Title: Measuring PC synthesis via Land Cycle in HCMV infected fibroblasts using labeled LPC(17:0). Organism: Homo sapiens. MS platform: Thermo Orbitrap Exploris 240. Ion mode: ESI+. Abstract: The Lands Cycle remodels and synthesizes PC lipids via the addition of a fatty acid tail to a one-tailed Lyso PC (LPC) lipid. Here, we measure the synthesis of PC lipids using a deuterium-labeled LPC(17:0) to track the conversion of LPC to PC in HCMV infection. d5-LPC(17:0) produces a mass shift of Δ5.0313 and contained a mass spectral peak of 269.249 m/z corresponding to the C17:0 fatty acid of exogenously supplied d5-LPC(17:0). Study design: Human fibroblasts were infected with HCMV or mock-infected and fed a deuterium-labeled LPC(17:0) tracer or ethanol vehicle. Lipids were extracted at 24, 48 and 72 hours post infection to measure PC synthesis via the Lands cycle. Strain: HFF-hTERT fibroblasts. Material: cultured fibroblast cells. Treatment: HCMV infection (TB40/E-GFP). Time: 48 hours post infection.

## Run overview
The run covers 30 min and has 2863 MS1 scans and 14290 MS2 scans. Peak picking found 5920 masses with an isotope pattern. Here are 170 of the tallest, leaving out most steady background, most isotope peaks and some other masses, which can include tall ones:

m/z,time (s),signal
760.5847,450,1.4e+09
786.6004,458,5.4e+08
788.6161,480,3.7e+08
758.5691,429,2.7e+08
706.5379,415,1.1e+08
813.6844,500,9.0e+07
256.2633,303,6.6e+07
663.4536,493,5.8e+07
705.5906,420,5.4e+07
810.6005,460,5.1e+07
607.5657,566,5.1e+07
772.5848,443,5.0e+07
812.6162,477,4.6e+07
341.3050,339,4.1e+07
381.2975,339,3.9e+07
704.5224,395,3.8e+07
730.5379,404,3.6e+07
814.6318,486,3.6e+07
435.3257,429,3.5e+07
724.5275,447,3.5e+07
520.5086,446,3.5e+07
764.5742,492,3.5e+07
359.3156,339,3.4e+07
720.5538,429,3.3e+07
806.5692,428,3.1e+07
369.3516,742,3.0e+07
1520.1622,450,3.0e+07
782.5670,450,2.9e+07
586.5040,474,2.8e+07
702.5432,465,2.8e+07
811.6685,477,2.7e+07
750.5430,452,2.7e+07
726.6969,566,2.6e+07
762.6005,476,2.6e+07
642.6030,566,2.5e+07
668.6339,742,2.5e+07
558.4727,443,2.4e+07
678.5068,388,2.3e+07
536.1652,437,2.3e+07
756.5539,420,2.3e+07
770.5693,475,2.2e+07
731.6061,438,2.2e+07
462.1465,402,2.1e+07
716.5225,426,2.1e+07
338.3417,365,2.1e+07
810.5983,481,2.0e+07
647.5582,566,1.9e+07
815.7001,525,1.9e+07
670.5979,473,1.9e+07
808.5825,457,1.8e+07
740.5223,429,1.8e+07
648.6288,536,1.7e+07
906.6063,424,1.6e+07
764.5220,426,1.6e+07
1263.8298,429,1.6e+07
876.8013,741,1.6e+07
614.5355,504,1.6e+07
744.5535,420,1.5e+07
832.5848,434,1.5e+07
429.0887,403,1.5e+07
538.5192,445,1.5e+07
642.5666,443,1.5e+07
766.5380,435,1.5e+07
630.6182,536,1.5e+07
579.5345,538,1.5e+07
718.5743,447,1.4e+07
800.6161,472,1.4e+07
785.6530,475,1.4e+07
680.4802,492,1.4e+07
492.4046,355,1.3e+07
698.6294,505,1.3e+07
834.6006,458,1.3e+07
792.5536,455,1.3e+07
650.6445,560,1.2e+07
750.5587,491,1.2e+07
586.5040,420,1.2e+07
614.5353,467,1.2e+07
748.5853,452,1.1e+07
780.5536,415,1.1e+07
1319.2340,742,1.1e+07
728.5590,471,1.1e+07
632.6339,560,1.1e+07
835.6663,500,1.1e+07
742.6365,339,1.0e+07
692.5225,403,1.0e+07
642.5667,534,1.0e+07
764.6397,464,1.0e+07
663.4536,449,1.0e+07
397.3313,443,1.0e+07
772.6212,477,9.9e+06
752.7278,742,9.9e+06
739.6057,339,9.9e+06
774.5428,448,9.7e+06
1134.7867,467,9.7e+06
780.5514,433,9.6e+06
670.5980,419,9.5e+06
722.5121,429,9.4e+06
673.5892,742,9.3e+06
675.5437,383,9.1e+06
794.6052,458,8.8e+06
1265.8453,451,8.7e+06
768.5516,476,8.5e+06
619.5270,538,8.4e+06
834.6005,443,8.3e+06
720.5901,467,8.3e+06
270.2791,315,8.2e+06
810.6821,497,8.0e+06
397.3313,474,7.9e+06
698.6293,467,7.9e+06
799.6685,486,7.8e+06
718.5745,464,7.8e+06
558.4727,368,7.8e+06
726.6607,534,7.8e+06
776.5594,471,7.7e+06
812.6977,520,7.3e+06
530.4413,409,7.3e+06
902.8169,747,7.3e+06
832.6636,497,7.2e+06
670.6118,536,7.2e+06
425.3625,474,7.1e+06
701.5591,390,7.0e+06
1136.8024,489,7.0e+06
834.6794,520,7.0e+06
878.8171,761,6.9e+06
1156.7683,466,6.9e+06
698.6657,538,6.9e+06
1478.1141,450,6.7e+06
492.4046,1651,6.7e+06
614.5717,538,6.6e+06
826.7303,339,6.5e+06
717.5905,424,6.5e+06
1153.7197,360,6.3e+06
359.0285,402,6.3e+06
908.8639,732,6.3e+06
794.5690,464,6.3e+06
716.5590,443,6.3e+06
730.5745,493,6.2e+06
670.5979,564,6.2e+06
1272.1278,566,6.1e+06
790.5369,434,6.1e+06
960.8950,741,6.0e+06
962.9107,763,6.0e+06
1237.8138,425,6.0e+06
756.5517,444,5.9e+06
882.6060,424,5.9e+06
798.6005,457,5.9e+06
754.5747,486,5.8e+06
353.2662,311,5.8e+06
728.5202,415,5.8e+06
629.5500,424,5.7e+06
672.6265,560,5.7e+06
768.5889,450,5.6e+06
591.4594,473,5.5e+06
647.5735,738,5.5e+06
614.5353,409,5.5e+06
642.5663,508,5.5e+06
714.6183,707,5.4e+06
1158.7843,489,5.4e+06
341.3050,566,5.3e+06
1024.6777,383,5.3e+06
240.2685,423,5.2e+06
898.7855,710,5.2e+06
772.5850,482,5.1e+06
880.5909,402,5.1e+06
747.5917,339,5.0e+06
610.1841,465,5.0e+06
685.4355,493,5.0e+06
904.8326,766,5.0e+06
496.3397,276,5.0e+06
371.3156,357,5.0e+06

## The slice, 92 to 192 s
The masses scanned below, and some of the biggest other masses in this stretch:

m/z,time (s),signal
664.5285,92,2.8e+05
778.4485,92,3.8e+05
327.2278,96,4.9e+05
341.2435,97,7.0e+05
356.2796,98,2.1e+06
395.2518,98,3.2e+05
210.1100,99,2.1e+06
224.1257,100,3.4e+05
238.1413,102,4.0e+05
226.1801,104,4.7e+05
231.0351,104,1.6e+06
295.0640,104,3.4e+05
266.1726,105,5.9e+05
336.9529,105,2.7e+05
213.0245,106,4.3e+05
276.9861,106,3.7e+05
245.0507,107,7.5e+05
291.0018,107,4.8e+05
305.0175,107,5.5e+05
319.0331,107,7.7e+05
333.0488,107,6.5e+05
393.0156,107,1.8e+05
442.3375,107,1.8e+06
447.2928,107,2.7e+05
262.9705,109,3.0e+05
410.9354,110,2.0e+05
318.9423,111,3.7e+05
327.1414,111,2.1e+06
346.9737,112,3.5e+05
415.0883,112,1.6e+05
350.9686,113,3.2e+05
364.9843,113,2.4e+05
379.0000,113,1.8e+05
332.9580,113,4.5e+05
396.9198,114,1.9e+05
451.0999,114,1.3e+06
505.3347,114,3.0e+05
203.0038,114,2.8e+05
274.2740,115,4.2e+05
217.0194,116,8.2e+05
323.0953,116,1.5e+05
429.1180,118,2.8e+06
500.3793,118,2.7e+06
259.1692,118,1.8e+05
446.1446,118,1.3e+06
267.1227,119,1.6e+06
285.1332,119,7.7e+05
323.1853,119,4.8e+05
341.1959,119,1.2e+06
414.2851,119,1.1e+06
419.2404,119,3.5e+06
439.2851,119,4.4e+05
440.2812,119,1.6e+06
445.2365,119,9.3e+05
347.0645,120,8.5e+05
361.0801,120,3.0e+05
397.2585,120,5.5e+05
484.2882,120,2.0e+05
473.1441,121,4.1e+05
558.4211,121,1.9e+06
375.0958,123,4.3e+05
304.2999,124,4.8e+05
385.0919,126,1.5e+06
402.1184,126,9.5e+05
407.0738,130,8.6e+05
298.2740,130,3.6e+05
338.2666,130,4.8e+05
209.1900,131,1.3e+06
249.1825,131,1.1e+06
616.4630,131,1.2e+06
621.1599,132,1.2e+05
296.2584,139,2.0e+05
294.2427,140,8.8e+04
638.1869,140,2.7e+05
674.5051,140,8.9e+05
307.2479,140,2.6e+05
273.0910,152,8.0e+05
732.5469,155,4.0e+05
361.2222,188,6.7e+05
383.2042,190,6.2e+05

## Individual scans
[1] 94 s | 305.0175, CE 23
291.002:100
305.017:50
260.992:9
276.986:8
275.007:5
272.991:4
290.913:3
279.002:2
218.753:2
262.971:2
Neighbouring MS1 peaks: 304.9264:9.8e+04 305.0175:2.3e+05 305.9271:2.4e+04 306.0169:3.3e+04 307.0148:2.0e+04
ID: Likely metal adduct ion. Estimated probability 0.82.

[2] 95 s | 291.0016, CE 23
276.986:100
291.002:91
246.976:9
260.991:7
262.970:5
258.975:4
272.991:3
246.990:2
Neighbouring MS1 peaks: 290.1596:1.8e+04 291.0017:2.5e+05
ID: Likely inorganic or metal-containing ion. Estimated probability 0.80.

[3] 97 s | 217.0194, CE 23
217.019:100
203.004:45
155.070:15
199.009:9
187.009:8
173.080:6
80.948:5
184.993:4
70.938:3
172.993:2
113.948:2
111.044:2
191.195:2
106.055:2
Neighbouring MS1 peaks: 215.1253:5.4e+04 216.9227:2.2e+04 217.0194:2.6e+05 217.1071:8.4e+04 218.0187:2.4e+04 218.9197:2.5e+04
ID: Mass differences fit H2O to 199.009, CH2O to 187.009. No formula scored well. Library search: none.

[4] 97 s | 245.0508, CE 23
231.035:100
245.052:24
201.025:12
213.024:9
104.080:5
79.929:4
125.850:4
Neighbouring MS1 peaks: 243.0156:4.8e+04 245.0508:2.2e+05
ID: Tentative formulas, best first: C10H14ClN2OS+, score 0.49; C9H14N2O2PS+, score 0.18. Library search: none.

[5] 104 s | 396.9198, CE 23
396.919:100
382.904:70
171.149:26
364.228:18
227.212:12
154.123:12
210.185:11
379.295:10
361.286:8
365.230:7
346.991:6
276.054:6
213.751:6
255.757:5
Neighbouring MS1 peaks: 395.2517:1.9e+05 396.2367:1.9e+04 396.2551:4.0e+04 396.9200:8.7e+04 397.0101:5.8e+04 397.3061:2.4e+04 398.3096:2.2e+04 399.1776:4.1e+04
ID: No formula scored well. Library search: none. The spectrum may be mixed.

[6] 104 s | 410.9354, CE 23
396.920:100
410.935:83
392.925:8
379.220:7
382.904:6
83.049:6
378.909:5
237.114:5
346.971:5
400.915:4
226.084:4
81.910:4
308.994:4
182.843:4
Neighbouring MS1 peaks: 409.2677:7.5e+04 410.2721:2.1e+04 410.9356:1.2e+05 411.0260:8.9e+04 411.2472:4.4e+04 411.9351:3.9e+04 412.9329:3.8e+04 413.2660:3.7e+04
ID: Likely inorganic or metal-containing ion. Estimated probability 0.80. The spectrum may be mixed.

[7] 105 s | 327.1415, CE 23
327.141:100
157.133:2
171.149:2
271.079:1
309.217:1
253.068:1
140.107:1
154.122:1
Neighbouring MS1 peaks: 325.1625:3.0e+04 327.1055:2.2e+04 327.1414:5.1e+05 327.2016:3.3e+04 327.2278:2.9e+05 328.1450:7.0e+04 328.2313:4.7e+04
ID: Composition C14H24NaO7+; not identified further. This scan alone may not settle the call.

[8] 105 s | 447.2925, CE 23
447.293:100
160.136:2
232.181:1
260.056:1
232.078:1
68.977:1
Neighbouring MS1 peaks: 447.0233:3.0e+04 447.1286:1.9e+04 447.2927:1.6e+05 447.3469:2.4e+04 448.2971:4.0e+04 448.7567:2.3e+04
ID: Ion formula probably C21H44NaO8+. Another ion of the same compound would help confirm this.

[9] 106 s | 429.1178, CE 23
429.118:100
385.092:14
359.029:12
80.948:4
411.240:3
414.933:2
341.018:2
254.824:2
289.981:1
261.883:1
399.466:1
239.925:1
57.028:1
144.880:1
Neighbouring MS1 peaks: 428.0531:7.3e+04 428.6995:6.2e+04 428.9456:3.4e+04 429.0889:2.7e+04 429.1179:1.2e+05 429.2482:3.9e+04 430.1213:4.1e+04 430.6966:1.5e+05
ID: Likely siloxane background ion. Estimated probability 0.95. The spectrum may be mixed.

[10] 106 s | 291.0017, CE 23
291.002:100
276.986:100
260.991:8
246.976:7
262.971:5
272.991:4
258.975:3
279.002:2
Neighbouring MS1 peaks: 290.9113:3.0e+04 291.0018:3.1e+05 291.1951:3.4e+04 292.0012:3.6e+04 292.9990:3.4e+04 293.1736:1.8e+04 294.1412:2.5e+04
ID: Likely inorganic or metal-containing ion. Estimated probability 0.80.

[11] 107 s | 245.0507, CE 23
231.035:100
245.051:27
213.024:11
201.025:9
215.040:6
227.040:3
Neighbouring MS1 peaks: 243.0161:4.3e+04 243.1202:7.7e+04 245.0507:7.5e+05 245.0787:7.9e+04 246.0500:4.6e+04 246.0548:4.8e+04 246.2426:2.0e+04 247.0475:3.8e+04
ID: Mass differences fit CH4O to 213.024. Tentative formulas, best first: C9H14N2O2PS+, score 0.29. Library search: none.

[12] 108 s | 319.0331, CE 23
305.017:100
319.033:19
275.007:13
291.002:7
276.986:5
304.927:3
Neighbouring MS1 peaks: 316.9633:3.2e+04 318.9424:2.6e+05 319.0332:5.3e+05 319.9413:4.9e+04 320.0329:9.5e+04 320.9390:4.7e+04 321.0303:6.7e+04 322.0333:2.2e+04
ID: Tentative formulas, best first: C8H15O11S+, score 0.85; C16H16BrO2+, score 0.08. Assuming C8H15O11S+: assigned product ions: 305.017 C7H13O11S+, 291.002 C6H11O11S+, 276.986 C5H9O11S+, 275.007 C6H11O10S+. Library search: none.

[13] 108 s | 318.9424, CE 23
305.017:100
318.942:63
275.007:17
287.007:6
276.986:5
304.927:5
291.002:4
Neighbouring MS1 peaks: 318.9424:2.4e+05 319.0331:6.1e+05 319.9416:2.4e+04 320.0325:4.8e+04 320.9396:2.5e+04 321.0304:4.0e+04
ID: Likely inorganic or metal-containing ion. This scan alone may not settle the call. Estimated probability 0.78. The spectrum may be mixed.

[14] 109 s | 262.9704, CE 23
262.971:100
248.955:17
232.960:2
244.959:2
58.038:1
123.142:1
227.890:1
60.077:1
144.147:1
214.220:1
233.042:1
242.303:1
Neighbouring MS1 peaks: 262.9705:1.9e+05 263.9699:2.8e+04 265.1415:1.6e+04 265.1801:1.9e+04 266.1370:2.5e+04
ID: Likely inorganic or metal-containing ion. This scan alone may not settle the call. Estimated probability 0.78.

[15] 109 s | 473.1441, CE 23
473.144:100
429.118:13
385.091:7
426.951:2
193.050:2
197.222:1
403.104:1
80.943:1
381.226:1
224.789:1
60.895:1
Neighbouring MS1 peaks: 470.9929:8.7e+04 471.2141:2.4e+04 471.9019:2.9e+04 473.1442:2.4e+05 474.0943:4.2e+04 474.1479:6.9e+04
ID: [M+H]+ of C24H24O10; a weak lead is O=C1OCCOCCOC(=O)c2cccc(c2)C(=O)OCCOCCOC(=O)c2cccc1c2 or something close to it. Estimated probability 0.52.
Peak formulas, by exact mass: 193.050 C10H9O4+; 385.091 C20H17O8+; 429.118 C22H21O9+; 473.144 C24H25O10+ precursor

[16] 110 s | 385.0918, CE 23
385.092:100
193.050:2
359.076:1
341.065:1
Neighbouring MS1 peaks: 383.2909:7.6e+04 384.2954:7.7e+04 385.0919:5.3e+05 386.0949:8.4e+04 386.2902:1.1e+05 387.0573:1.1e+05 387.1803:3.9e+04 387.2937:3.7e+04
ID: Ion formula probably C20H17O8+. Estimated probability 0.87.
Peak formulas, by exact mass: 193.050 C10H9O4+; 341.065 C18H13O7+; 359.076 C18H15O8+; 385.092 C20H17O8+ precursor

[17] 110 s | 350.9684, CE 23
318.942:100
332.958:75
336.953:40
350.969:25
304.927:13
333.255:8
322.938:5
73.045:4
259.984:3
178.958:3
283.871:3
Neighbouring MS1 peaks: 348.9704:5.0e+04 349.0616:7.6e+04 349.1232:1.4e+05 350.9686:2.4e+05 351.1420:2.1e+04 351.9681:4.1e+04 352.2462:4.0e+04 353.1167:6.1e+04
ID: Likely inorganic or metal-containing ion. Estimated probability 0.80.

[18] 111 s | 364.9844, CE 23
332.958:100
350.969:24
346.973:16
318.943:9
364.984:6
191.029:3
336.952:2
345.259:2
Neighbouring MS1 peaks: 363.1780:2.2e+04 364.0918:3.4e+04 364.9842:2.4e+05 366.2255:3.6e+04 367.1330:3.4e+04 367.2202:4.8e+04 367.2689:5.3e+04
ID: Likely inorganic or metal-containing ion. Estimated probability 0.80.

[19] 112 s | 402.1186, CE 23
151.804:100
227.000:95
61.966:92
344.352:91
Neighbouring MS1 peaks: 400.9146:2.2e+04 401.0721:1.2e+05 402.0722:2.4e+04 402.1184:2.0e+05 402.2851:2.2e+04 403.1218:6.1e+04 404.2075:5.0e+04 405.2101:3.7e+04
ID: Ion formula probably C20H20NO8+. Another ion of the same compound would help confirm this.

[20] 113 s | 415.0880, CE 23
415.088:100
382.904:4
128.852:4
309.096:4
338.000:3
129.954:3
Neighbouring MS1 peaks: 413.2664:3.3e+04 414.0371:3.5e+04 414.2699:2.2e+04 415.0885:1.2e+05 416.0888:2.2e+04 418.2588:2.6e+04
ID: Likely inorganic or metal-containing ion. Estimated probability 0.65.

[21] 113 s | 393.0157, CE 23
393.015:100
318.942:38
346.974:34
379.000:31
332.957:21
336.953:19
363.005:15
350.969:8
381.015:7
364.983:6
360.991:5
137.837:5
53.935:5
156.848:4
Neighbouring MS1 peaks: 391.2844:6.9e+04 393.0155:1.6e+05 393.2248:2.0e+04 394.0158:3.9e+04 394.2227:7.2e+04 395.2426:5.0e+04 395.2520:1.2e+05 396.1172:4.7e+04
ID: Likely inorganic or metal-containing ion. Estimated probability 0.80.

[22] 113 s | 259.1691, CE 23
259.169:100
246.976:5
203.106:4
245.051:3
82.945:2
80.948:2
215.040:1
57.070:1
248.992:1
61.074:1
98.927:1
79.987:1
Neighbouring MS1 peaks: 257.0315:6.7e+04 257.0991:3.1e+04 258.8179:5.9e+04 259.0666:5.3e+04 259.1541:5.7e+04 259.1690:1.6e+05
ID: Composition C17H23O2+; not identified further. This scan alone may not settle the call. The spectrum may be mixed.

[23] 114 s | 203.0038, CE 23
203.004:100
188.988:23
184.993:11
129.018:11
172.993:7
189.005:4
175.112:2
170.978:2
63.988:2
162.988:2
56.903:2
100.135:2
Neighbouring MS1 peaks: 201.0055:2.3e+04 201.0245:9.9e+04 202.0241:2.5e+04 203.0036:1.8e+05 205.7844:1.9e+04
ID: Mass differences fit H2O to 184.993, CH2O to 172.993. No formula scored well. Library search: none.

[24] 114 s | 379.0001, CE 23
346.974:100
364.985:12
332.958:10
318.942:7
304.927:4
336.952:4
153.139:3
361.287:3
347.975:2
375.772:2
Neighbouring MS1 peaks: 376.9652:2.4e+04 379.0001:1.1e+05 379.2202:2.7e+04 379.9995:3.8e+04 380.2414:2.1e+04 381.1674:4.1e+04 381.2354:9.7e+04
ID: Likely inorganic or metal-containing ion. Estimated probability 0.80.

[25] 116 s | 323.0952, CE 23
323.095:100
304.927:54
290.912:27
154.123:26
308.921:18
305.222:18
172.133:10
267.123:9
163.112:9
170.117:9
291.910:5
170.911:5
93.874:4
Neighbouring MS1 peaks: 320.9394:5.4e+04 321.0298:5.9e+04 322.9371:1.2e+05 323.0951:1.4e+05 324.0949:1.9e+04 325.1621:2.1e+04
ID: No formula scored well. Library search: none.

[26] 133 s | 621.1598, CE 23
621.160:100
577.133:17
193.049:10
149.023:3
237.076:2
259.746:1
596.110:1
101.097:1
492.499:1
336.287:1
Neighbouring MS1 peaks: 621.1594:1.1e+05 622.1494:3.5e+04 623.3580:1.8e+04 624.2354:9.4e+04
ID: Tentative formulas, best first: C32H29O13+, score 0.65. If right, neutral C32H28O13, [M+H]+. Assuming C32H29O13+: peaks explained: 577.133 C30H25O12+, 237.076 C12H13O5+, 193.049 C10H9O4+, 149.023 C8H5O3+, 101.097 C6H13O+. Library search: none.

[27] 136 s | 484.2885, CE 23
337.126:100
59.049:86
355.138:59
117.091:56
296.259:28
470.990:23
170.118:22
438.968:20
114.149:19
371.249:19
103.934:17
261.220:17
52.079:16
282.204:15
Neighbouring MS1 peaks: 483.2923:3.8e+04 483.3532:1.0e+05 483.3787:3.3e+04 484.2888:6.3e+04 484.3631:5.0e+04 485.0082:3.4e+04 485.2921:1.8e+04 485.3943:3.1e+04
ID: No formula scored well. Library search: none. The spectrum may be mixed.

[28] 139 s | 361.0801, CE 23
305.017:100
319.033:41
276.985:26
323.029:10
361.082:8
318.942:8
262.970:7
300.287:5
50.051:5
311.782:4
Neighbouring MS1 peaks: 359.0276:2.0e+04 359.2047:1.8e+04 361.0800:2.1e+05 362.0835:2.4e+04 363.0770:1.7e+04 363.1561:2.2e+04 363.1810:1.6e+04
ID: Likely metal adduct ion. Estimated probability 0.75.

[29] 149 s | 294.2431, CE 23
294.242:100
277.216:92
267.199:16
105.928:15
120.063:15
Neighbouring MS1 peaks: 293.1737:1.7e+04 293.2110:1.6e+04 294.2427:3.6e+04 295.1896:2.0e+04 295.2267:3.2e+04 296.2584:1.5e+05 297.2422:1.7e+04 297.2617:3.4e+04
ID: Ion formula probably C18H32NO2+. Estimated probability 0.86.
Peak formulas, by exact mass: 277.216 C18H29O2+; 294.242 C18H32NO2+ precursor

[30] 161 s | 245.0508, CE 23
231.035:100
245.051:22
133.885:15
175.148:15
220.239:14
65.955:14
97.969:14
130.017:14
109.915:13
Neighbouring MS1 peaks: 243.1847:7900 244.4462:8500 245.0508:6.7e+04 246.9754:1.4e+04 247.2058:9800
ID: Tentative formulas, best first: C10H14ClN2OS+, score 0.14. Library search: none.

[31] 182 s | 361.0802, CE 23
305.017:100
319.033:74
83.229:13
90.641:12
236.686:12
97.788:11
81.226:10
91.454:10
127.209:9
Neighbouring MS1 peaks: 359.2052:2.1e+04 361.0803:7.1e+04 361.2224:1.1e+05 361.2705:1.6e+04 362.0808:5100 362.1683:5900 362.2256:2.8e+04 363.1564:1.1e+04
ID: Likely metal adduct ion. Estimated probability 0.75. The spectrum may be mixed.

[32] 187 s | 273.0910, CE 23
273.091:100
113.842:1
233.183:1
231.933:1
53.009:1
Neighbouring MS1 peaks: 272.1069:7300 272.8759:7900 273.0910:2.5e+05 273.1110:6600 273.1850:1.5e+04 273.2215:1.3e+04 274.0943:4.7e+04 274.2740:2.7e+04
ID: Ion formula probably C19H13O2+. This scan alone may not settle the call.

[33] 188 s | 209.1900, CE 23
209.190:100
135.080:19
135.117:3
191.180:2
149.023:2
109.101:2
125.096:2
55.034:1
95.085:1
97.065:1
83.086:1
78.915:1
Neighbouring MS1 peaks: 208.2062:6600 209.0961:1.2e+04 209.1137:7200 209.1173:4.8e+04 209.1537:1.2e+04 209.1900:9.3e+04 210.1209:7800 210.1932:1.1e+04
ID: C14H25O+; most likely C14H24O as [M+H]+. No structure assigned.

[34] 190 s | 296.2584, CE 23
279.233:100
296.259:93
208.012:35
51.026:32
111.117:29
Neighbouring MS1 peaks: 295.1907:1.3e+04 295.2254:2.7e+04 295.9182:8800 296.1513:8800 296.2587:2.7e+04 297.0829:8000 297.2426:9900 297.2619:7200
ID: Composition C18H34NO2+; not identified further. Estimated probability 0.97.
Peak formulas, by exact mass: 111.117 C8H15+; 279.233 C18H31O2+; 296.259 C18H34NO2+ precursor

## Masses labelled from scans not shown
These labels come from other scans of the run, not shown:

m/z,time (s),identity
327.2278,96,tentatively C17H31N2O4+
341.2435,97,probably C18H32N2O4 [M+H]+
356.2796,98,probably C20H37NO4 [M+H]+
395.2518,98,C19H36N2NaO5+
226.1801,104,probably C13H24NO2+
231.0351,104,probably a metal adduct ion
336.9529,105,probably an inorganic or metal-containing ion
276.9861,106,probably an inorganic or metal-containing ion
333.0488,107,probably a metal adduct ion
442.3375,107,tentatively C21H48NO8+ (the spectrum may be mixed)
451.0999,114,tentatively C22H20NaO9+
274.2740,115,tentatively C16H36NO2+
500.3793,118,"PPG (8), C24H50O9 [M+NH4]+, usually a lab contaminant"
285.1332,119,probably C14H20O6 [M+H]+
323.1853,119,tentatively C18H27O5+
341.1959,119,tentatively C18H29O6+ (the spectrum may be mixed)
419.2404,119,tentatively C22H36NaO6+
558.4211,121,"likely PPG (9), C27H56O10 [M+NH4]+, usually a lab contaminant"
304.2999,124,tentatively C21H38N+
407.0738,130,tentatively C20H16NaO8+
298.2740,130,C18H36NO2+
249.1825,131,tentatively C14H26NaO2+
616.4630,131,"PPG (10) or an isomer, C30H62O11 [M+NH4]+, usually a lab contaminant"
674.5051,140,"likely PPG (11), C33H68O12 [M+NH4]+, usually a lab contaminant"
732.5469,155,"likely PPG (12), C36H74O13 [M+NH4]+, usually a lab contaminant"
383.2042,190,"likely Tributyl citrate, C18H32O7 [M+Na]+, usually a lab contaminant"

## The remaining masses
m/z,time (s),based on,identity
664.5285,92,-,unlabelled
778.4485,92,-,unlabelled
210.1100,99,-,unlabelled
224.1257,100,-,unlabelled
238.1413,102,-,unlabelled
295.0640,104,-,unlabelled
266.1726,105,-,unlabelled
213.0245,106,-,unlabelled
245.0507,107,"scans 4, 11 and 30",unlabelled
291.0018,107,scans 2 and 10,probably an inorganic or metal-containing ion
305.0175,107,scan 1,probably a metal adduct ion
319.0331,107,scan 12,unlabelled
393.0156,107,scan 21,probably an inorganic or metal-containing ion
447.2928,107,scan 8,tentatively C21H44NaO8+
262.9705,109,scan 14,probably an inorganic or metal-containing ion
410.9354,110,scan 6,probably an inorganic or metal-containing ion
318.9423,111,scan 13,probably an inorganic or metal-containing ion
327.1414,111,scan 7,probably C14H24NaO7+
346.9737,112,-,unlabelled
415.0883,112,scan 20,probably an inorganic or metal-containing ion
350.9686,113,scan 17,probably an inorganic or metal-containing ion
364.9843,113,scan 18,probably an inorganic or metal-containing ion
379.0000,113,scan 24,probably an inorganic or metal-containing ion
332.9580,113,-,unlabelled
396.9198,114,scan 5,unlabelled
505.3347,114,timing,"probably [M+Na]+ of the molecule that gives 500.3793 (PPG (8)), usually a lab contaminant"
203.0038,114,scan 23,unlabelled
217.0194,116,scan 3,unlabelled
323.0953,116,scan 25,unlabelled
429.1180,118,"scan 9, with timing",probably [M+H]+ of the molecule that gives 451.0999 (tentatively C22H20O9)
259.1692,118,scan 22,probably C17H23O2+ (the spectrum may be mixed)
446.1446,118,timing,probably [M+NH4]+ of the molecule that gives 451.0999 (tentatively C22H20O9)
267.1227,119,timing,probably [M+H-H2O]+ of the molecule that gives 285.1332 (C14H20O6)
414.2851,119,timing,probably [M+NH4]+ of the molecule that gives 419.2404 (tentatively C22H36O6)
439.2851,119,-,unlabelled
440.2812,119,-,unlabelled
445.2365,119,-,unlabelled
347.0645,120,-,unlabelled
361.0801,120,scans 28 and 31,probably a metal adduct ion
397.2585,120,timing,probably [M+H]+ of the molecule that gives 419.2404 (tentatively C22H36O6)
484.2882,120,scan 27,unlabelled
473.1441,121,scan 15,"tentatively O=C1OCCOCCOC(=O)c2cccc(c2)C(=O)OCCOCCOC(=O)c2cccc1c2 or an isomer, C24H24O10 [M+H]+, usually a lab contaminant"
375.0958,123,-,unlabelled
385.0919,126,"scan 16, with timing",probably [M+H]+ of the molecule that gives 407.0738 (tentatively C20H16O8)
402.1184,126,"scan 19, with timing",probably [M+NH4]+ of the molecule that gives 407.0738 (tentatively C20H16O8)
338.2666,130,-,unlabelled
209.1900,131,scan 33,probably C14H24O [M+H]+
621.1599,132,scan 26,unlabelled
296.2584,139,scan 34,C18H34NO2+
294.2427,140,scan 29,tentatively C18H32NO2+
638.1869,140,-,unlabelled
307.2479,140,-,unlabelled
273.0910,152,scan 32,tentatively C19H13O2+
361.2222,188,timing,"probably [M+H]+ of the molecule that gives 383.2042 (likely Tributyl citrate), usually a lab contaminant"

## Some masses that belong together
- At 114 s, 3 masses probably come from one molecule, C22H20O9: 451.0999 [M+Na]+, 429.1180 [M+H]+ and 446.1446 [M+NH4]+.
- At 118 s, 2 masses probably come from one molecule, PPG (8) (C24H50O9), usually a lab contaminant: 500.3793 [M+NH4]+ and 505.3347 [M+Na]+.
- At 119 s, 2 masses probably come from one molecule, C14H20O6: 285.1332 [M+H]+ and 267.1227 [M+H-H2O]+.
- At 119 s, 3 masses probably come from one molecule, C22H36O6: 419.2404 [M+Na]+, 397.2585 [M+H]+ and 414.2851 [M+NH4]+.
- At 130 s, 3 masses probably come from one molecule, C20H16O8: 407.0738 [M+Na]+, 385.0919 [M+H]+ and 402.1184 [M+NH4]+.
- At 190 s, 2 masses probably come from one molecule, likely Tributyl citrate (C18H32O7), usually a lab contaminant: 383.2042 [M+Na]+ and 361.2222 [M+H]+.